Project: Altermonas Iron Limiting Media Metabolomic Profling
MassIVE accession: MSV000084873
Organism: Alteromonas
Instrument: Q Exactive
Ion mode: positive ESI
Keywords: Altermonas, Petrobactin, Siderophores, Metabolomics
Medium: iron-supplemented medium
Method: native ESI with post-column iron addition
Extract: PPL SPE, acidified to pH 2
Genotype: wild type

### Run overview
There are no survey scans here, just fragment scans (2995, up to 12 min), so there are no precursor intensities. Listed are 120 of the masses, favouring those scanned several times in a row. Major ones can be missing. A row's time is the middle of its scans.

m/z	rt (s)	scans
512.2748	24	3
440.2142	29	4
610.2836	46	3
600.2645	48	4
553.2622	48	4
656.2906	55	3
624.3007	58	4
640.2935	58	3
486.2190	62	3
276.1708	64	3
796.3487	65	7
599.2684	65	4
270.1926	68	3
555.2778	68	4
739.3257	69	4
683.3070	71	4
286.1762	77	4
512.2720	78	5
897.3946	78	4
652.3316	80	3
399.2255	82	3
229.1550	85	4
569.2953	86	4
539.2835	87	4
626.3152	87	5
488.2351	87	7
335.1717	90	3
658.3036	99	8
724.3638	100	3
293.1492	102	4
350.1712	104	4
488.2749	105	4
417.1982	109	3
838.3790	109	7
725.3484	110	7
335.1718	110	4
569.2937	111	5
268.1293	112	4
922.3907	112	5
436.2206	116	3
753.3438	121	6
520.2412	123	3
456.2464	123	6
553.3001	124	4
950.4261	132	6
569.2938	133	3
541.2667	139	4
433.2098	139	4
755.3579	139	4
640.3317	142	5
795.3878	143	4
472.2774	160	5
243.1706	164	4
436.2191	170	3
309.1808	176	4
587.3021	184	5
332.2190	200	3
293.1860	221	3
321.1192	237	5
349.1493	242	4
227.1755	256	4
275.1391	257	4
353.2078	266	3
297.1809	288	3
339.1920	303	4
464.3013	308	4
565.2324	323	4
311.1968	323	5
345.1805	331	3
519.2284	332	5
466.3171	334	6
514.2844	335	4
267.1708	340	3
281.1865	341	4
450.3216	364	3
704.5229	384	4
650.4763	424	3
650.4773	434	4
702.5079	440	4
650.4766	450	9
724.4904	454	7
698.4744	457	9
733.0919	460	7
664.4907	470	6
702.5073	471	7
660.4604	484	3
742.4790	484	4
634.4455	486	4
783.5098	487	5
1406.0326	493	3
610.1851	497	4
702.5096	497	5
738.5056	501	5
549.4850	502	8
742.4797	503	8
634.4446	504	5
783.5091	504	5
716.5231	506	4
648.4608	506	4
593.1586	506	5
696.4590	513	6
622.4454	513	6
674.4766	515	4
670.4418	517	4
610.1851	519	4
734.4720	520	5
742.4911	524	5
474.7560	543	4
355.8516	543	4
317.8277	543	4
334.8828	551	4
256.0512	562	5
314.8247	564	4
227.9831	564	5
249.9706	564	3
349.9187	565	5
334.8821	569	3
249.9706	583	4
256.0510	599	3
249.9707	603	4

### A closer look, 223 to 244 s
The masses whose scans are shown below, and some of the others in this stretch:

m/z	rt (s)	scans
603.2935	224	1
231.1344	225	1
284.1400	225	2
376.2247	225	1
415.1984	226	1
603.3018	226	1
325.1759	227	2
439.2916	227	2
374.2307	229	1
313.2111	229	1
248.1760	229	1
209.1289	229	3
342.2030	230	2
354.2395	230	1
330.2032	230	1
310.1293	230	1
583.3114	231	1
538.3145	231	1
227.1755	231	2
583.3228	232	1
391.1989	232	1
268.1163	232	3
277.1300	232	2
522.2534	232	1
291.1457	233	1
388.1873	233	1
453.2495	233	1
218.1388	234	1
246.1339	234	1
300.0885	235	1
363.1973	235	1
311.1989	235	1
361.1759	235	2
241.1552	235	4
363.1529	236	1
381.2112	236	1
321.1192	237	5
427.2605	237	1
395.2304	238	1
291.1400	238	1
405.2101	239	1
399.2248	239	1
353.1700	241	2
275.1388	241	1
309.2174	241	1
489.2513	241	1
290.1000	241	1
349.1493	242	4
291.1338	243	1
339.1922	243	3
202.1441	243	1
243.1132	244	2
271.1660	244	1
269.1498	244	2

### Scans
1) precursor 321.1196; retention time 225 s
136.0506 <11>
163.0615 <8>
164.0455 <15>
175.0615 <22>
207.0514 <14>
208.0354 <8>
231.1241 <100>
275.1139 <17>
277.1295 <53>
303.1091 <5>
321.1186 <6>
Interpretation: C14H17N4O5+; most likely C14H16N4O5 as [M+H]+. No structure assigned. Estimated probability 1.00. Likely class: Carboxylic acids and derivatives.
Peaks:
321.1186: precursor
303.1091: C14H15N4O4+
277.1295: C13H17N4O3+
275.1139: C13H15N4O3+
231.1241: C12H15N4O+
208.0354: C8H6N3O4+
207.0514: C8H7N4O3+
175.0615: C8H7N4O+
164.0455: C7H6N3O2+
163.0615: C7H7N4O+
136.0506: C6H6N3O+

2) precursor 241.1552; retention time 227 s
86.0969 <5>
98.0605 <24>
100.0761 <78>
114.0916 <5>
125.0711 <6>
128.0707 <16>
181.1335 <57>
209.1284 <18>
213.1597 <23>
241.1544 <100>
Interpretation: C12H21N2O3+; most likely C12H20N2O3 as [M+H]+. No structure assigned. Estimated probability 0.85. Likely class: Carboxylic acids and derivatives.
Ranked candidates for C12H20N2O3 [M+H]+:
0.21 Gallaecimonamide B, COC12CCCN1C(=O)C(CC(C)C)NC2=O
0.13 Methylcordysinin A, COC1CCC2C(=O)NC(CC(C)C)C(=O)N12
0.66 other
Peaks:
241.1544: precursor
213.1597: C11H21N2O2+
209.1284: C11H17N2O2+
181.1335: C10H17N2O+
128.0707: C6H10NO2+
125.0711: C6H9N2O+
114.0916: C6H12NO+
100.0761: C5H10NO+
98.0605: C5H8NO+
86.0969: C5H12N+

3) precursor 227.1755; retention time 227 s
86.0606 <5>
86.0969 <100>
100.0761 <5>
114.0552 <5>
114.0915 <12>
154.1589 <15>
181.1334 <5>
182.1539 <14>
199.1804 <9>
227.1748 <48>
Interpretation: The ion is C12H23N2O2+. Estimated probability 1.00. Likely class: Carboxylic acids and derivatives.
Peaks:
227.1748: precursor
199.1804: C11H23N2O+
182.1539: C11H20NO+
181.1334: C10H17N2O+
154.1589: C10H20N+
114.0915: C6H12NO+
114.0552: C5H8NO2+
100.0761: C5H10NO+
86.0969: C5H12N+
86.0606: C4H8NO+

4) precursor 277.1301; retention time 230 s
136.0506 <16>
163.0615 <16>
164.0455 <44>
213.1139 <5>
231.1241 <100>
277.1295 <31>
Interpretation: The ion is C13H17N4O3+. Estimated probability 0.95. Likely class: Carboxylic acids and derivatives.
Peaks:
277.1295: precursor
231.1241: C12H15N4O+
213.1139: C12H13N4+
164.0455: C7H6N3O2+
163.0615: C7H7N4O+
136.0506: C6H6N3O+

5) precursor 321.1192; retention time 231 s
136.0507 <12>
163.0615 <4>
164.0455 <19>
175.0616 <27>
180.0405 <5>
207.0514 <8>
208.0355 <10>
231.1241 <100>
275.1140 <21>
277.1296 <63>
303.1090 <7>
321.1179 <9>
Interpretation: C14H17N4O5+; most likely C14H16N4O5 as [M+H]+. No structure assigned. Estimated probability 1.00.
Peaks:
321.1179: precursor
303.1090: C14H15N4O4+
277.1296: C13H17N4O3+
275.1140: C13H15N4O3+
231.1241: C12H15N4O+
208.0355: C8H6N3O4+
207.0514: C8H7N4O3+
180.0405: C7H6N3O3+
175.0616: C8H7N4O+
164.0455: C7H6N3O2+
163.0615: C7H7N4O+
136.0507: C6H6N3O+

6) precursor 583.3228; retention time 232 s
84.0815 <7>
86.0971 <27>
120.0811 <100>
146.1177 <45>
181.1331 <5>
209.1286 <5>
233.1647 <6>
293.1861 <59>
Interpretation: By mass alone: 146.1177 C7H16NO2+, 120.0811 C8H10N+, 86.0971 C5H12N+, 84.0815 C5H10N+. Often a marker: 120.0811 (phenylalanine immonium), 86.0971 (leucine or isoleucine immonium); isomers are possible. No confident formula. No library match.

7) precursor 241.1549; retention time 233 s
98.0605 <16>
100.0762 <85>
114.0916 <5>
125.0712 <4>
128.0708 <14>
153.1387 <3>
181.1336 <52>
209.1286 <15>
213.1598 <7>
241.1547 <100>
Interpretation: C12H21N2O3+; most likely C12H20N2O3 as [M+H]+. No structure assigned. Estimated probability 0.85. Likely class: Carboxylic acids and derivatives.
Ranked candidates for C12H20N2O3 [M+H]+:
0.21 Gallaecimonamide B, COC12CCCN1C(=O)C(CC(C)C)NC2=O
0.13 Methylcordysinin A, COC1CCC2C(=O)NC(CC(C)C)C(=O)N12
0.66 other
Peaks:
241.1547: precursor
213.1598: C11H21N2O2+
209.1286: C11H17N2O2+
181.1336: C10H17N2O+
153.1387: C9H17N2+
128.0708: C6H10NO2+
125.0712: C6H9N2O+
114.0916: C6H12NO+
100.0762: C5H10NO+
98.0605: C5H8NO+

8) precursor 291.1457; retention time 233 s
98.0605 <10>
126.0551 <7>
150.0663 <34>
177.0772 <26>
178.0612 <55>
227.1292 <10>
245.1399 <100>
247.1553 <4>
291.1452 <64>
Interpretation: C14H19N4O3+; most likely C14H18N4O3 as [M+H]+. No structure assigned. Estimated probability 0.98.
Peaks:
291.1452: precursor
247.1553: C13H19N4O+
245.1399: C13H17N4O+
227.1292: C13H15N4+
178.0612: C8H8N3O2+
177.0772: C8H9N4O+
150.0663: C7H8N3O+
126.0551: C6H8NO2+
98.0605: C5H8NO+

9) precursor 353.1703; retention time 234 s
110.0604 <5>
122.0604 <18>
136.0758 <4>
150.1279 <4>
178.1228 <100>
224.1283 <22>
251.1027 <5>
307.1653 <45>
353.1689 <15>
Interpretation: C17H25N2O6+; most likely C17H24N2O6 as [M+H]+. No structure assigned. Estimated probability 0.71.
Peaks:
353.1689: precursor
307.1653: C16H23N2O4+
251.1027: C12H15N2O4+
224.1283: C12H18NO3+
178.1228: C11H16NO+
150.1279: C10H16N+
136.0758: C8H10NO+
122.0604: C7H8NO+
110.0604: C6H8NO+

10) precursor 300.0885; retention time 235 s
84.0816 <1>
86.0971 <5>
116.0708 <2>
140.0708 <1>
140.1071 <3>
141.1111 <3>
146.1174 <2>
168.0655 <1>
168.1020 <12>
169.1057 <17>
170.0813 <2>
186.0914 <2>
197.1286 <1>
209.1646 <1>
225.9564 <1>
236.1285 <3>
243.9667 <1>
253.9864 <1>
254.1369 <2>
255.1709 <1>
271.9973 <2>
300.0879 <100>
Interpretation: By mass alone: 170.0813 C8H12NO3+, 168.0655 C8H10NO3+, 140.1071 C8H14NO+, 116.0708 C5H10NO2+, 86.0971 C5H12N+, 84.0816 C5H10N+. Often a marker: 86.0971 (leucine or isoleucine immonium); isomers are possible. No confident formula. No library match.

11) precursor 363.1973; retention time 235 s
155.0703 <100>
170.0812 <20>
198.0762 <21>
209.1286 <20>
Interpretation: By mass alone: 155.0703 C8H11O3+. No confident formula. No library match.

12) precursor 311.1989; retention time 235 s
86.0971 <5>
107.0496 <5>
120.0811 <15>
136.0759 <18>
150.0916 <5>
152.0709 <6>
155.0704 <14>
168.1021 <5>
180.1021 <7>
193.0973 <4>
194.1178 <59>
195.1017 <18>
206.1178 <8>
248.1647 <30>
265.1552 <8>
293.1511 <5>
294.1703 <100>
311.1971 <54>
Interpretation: By mass alone: 120.0811 C8H10N+, 107.0496 C7H7O+, 86.0971 C5H12N+. Often a marker: 120.0811 (phenylalanine immonium); isomers are possible. No confident formula. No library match.

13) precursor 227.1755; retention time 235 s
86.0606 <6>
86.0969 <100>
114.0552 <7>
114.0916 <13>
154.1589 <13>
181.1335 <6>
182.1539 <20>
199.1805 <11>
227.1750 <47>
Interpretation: The ion is C12H23N2O2+. Estimated probability 1.00. Likely class: Carboxylic acids and derivatives.
Peaks:
227.1750: precursor
199.1805: C11H23N2O+
182.1539: C11H20NO+
181.1335: C10H17N2O+
154.1589: C10H20N+
114.0916: C6H12NO+
114.0552: C5H8NO2+
86.0969: C5H12N+
86.0606: C4H8NO+

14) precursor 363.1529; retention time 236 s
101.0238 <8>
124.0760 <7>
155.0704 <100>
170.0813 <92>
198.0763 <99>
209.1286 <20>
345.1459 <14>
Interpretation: Formula candidates: C16H24N2NaO6+, score 0.56. If right, neutral C16H24N2O6, [M+Na]+. Under C16H24N2NaO6+: fragments: 209.1286 C11H17N2O2+, 198.0763 C9H12NO4+, 170.0813 C8H12NO3+, 155.0704 C8H11O3+, 124.0760 C7H10NO+, 101.0238 C4H5O3+. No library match.

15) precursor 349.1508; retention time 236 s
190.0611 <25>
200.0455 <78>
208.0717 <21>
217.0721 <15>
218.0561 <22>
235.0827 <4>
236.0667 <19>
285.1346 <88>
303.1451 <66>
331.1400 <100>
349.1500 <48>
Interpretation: Best ion formula, uncertain: C19H22N2NaO3+. This ion alone may not settle the call.

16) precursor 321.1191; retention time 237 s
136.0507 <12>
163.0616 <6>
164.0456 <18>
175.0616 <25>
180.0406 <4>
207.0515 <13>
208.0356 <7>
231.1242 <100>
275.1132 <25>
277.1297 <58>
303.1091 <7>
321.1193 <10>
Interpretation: C14H17N4O5+; most likely C14H16N4O5 as [M+H]+. No structure assigned. Estimated probability 1.00. Likely class: Carboxylic acids and derivatives.
Peaks:
321.1193: precursor
303.1091: C14H15N4O4+
277.1297: C13H17N4O3+
275.1132: C13H15N4O3+
231.1242: C12H15N4O+
208.0356: C8H6N3O4+
207.0515: C8H7N4O3+
180.0406: C7H6N3O3+
175.0616: C8H7N4O+
164.0456: C7H6N3O2+
163.0616: C7H7N4O+
136.0507: C6H6N3O+

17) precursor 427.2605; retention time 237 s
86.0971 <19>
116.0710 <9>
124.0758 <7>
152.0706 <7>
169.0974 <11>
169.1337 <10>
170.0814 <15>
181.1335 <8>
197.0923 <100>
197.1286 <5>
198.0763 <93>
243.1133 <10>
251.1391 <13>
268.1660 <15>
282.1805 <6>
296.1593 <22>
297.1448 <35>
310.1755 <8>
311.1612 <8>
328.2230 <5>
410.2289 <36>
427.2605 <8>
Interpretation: By mass alone: 170.0814 C8H12NO3+, 169.1337 C9H17N2O+, 169.0974 C8H13N2O2+, 152.0706 C8H10NO2+, 124.0758 C7H10NO+, 116.0710 C5H10NO2+, 86.0971 C5H12N+. Often a marker: 86.0971 (leucine or isoleucine immonium); isomers are possible. No confident formula. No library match.

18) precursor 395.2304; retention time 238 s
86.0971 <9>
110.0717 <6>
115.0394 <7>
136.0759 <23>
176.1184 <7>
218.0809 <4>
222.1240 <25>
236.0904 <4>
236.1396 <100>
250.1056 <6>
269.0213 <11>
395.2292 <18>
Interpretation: By mass alone: 136.0759 C8H10NO+, 115.0394 C5H7O3+, 110.0717 C5H8N3+, 86.0971 C5H12N+. Often a marker: 136.0759 (tyrosine immonium); isomers are possible. Formula candidates: C19H31N4O5+, score 0.11. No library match.

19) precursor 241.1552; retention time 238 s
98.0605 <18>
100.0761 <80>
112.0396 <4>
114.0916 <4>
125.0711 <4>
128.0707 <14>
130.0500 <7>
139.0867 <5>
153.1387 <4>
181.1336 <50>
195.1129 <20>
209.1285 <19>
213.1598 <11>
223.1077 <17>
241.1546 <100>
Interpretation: C12H21N2O3+; most likely C12H20N2O3 as [M+H]+. No structure assigned. Estimated probability 0.85. Likely class: Carboxylic acids and derivatives.
Ranked candidates for C12H20N2O3 [M+H]+:
0.21 Gallaecimonamide B, COC12CCCN1C(=O)C(CC(C)C)NC2=O
0.13 Methylcordysinin A, COC1CCC2C(=O)NC(CC(C)C)C(=O)N12
0.66 other
Peaks:
241.1546: precursor
213.1598: C11H21N2O2+
209.1285: C11H17N2O2+
195.1129: C10H15N2O2+
181.1336: C10H17N2O+
153.1387: C9H17N2+
139.0867: C7H11N2O+
130.0500: C5H8NO3+
128.0707: C6H10NO2+
125.0711: C6H9N2O+
114.0916: C6H12NO+
112.0396: C5H6NO2+
100.0761: C5H10NO+
98.0605: C5H8NO+

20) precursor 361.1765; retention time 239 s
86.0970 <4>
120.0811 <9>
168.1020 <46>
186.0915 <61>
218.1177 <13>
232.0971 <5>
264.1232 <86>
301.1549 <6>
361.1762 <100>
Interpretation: Best formula C19H24N2O5 as [M+H]+; not identified further.
Peaks:
361.1762: precursor
301.1549: C17H21N2O3+
264.1232: C14H18NO4+
232.0971: C13H14NO3+
218.1177: C13H16NO2+
186.0915: C12H12NO+
168.1020: C9H14NO2+
120.0811: C8H10N+
86.0970: C5H12N+

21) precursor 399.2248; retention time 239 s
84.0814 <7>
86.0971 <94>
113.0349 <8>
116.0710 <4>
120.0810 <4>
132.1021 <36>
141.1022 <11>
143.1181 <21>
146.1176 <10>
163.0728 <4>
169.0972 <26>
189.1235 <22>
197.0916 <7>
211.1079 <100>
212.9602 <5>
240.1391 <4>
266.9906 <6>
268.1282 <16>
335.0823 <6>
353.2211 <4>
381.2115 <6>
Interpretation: By mass alone: 169.0972 C8H13N2O2+, 146.1176 C7H16NO2+, 143.1181 C7H15N2O+, 141.1022 C7H13N2O+, 132.1021 C6H14NO2+, 113.0349 C4H5N2O2+, 86.0971 C5H12N+, 84.0814 C5H10N+. Often a marker: 86.0971 (leucine or isoleucine immonium); isomers are possible. Formula candidates: C18H31N4O6+, score 0.31. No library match.

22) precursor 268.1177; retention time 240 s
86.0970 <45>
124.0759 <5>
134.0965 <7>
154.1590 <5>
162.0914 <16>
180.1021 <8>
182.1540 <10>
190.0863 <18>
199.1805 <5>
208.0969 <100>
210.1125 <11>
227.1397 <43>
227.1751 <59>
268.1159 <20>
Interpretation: Best ion formula, uncertain: C13H18NO5+. Estimated probability 0.63.
Peaks:
268.1159: precursor
210.1125: C11H16NO3+
208.0969: C11H14NO3+
190.0863: C11H12NO2+
180.1021: C10H14NO2+
162.0914: C10H12NO+
134.0965: C9H12N+
124.0759: C7H10NO+
86.0970: C5H12N+

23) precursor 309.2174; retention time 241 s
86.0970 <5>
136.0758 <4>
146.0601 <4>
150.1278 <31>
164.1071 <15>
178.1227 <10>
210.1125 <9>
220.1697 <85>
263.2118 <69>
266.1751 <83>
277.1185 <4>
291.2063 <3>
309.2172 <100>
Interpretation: C17H29N2O3+; most likely C17H28N2O3 as [M+H]+. No structure assigned. Estimated probability 0.81. Likely class: Carboxylic acids and derivatives.
Peaks:
309.2172: precursor
291.2063: C17H27N2O2+
266.1751: C15H24NO3+
263.2118: C16H27N2O+
220.1697: C14H22NO+
210.1125: C11H16NO3+
178.1227: C11H16NO+
164.1071: C10H14NO+
150.1278: C10H16N+
146.0601: C9H8NO+
136.0758: C8H10NO+
86.0970: C5H12N+

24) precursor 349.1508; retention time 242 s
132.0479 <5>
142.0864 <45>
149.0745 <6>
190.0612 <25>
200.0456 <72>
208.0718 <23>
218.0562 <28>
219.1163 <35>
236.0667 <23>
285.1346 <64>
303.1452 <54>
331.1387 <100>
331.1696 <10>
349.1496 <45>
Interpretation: Best ion formula, uncertain: C16H21N4O5+. Estimated probability 0.51.
Peaks:
349.1496: precursor
303.1452: C15H19N4O3+
285.1346: C15H17N4O2+
236.0667: C10H10N3O4+
218.0562: C10H8N3O3+
208.0718: C9H10N3O3+
200.0456: C10H6N3O2+
190.0612: C9H8N3O2+
142.0864: C7H12NO2+

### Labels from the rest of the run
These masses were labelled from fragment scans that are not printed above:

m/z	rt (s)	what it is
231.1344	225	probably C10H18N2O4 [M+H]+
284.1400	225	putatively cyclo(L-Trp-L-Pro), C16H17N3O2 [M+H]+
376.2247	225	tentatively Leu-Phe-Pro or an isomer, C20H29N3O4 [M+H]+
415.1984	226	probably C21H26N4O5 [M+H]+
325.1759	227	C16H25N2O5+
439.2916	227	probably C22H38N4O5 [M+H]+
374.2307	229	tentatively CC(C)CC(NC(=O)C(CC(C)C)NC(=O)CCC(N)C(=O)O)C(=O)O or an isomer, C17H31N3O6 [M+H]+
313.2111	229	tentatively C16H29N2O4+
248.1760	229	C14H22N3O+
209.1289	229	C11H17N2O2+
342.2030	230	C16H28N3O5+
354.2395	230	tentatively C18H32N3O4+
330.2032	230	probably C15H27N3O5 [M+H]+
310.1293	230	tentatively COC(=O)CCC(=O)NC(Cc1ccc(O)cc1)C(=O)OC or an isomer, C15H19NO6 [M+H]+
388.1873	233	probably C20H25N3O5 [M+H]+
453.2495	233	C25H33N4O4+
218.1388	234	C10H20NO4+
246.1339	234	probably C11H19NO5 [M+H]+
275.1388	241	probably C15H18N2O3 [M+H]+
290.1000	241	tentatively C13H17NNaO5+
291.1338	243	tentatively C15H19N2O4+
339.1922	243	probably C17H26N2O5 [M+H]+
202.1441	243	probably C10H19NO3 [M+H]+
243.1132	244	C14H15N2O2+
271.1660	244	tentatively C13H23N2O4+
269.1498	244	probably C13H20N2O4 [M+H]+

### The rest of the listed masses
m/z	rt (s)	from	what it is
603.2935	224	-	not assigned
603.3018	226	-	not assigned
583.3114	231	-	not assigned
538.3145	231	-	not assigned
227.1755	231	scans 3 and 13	C12H23N2O2+
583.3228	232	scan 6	not assigned
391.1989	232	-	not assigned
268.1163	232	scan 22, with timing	tentatively C13H18NO5+, though it may just be [M+Na]+ of the molecule that gives 246.1339 (C11H19NO5)
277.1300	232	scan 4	C13H17N4O3+
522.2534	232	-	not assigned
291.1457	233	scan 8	probably C14H18N4O3 [M+H]+
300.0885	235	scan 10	not assigned
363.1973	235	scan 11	not assigned
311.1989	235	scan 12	not assigned
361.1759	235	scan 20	probably C19H24N2O5 [M+H]+
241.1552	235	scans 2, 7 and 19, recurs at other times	probably C12H20N2O3 [M+H]+ (perhaps background, or a peak's tail)
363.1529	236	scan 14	not assigned
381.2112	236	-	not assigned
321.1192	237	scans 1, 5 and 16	probably C14H16N4O5 [M+H]+
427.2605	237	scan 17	not assigned
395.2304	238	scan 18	not assigned
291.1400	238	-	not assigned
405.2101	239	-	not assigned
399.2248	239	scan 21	not assigned
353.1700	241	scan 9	probably C17H24N2O6 [M+H]+
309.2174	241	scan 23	probably C17H28N2O3 [M+H]+
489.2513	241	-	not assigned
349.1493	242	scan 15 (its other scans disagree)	tentatively C19H22N2NaO3+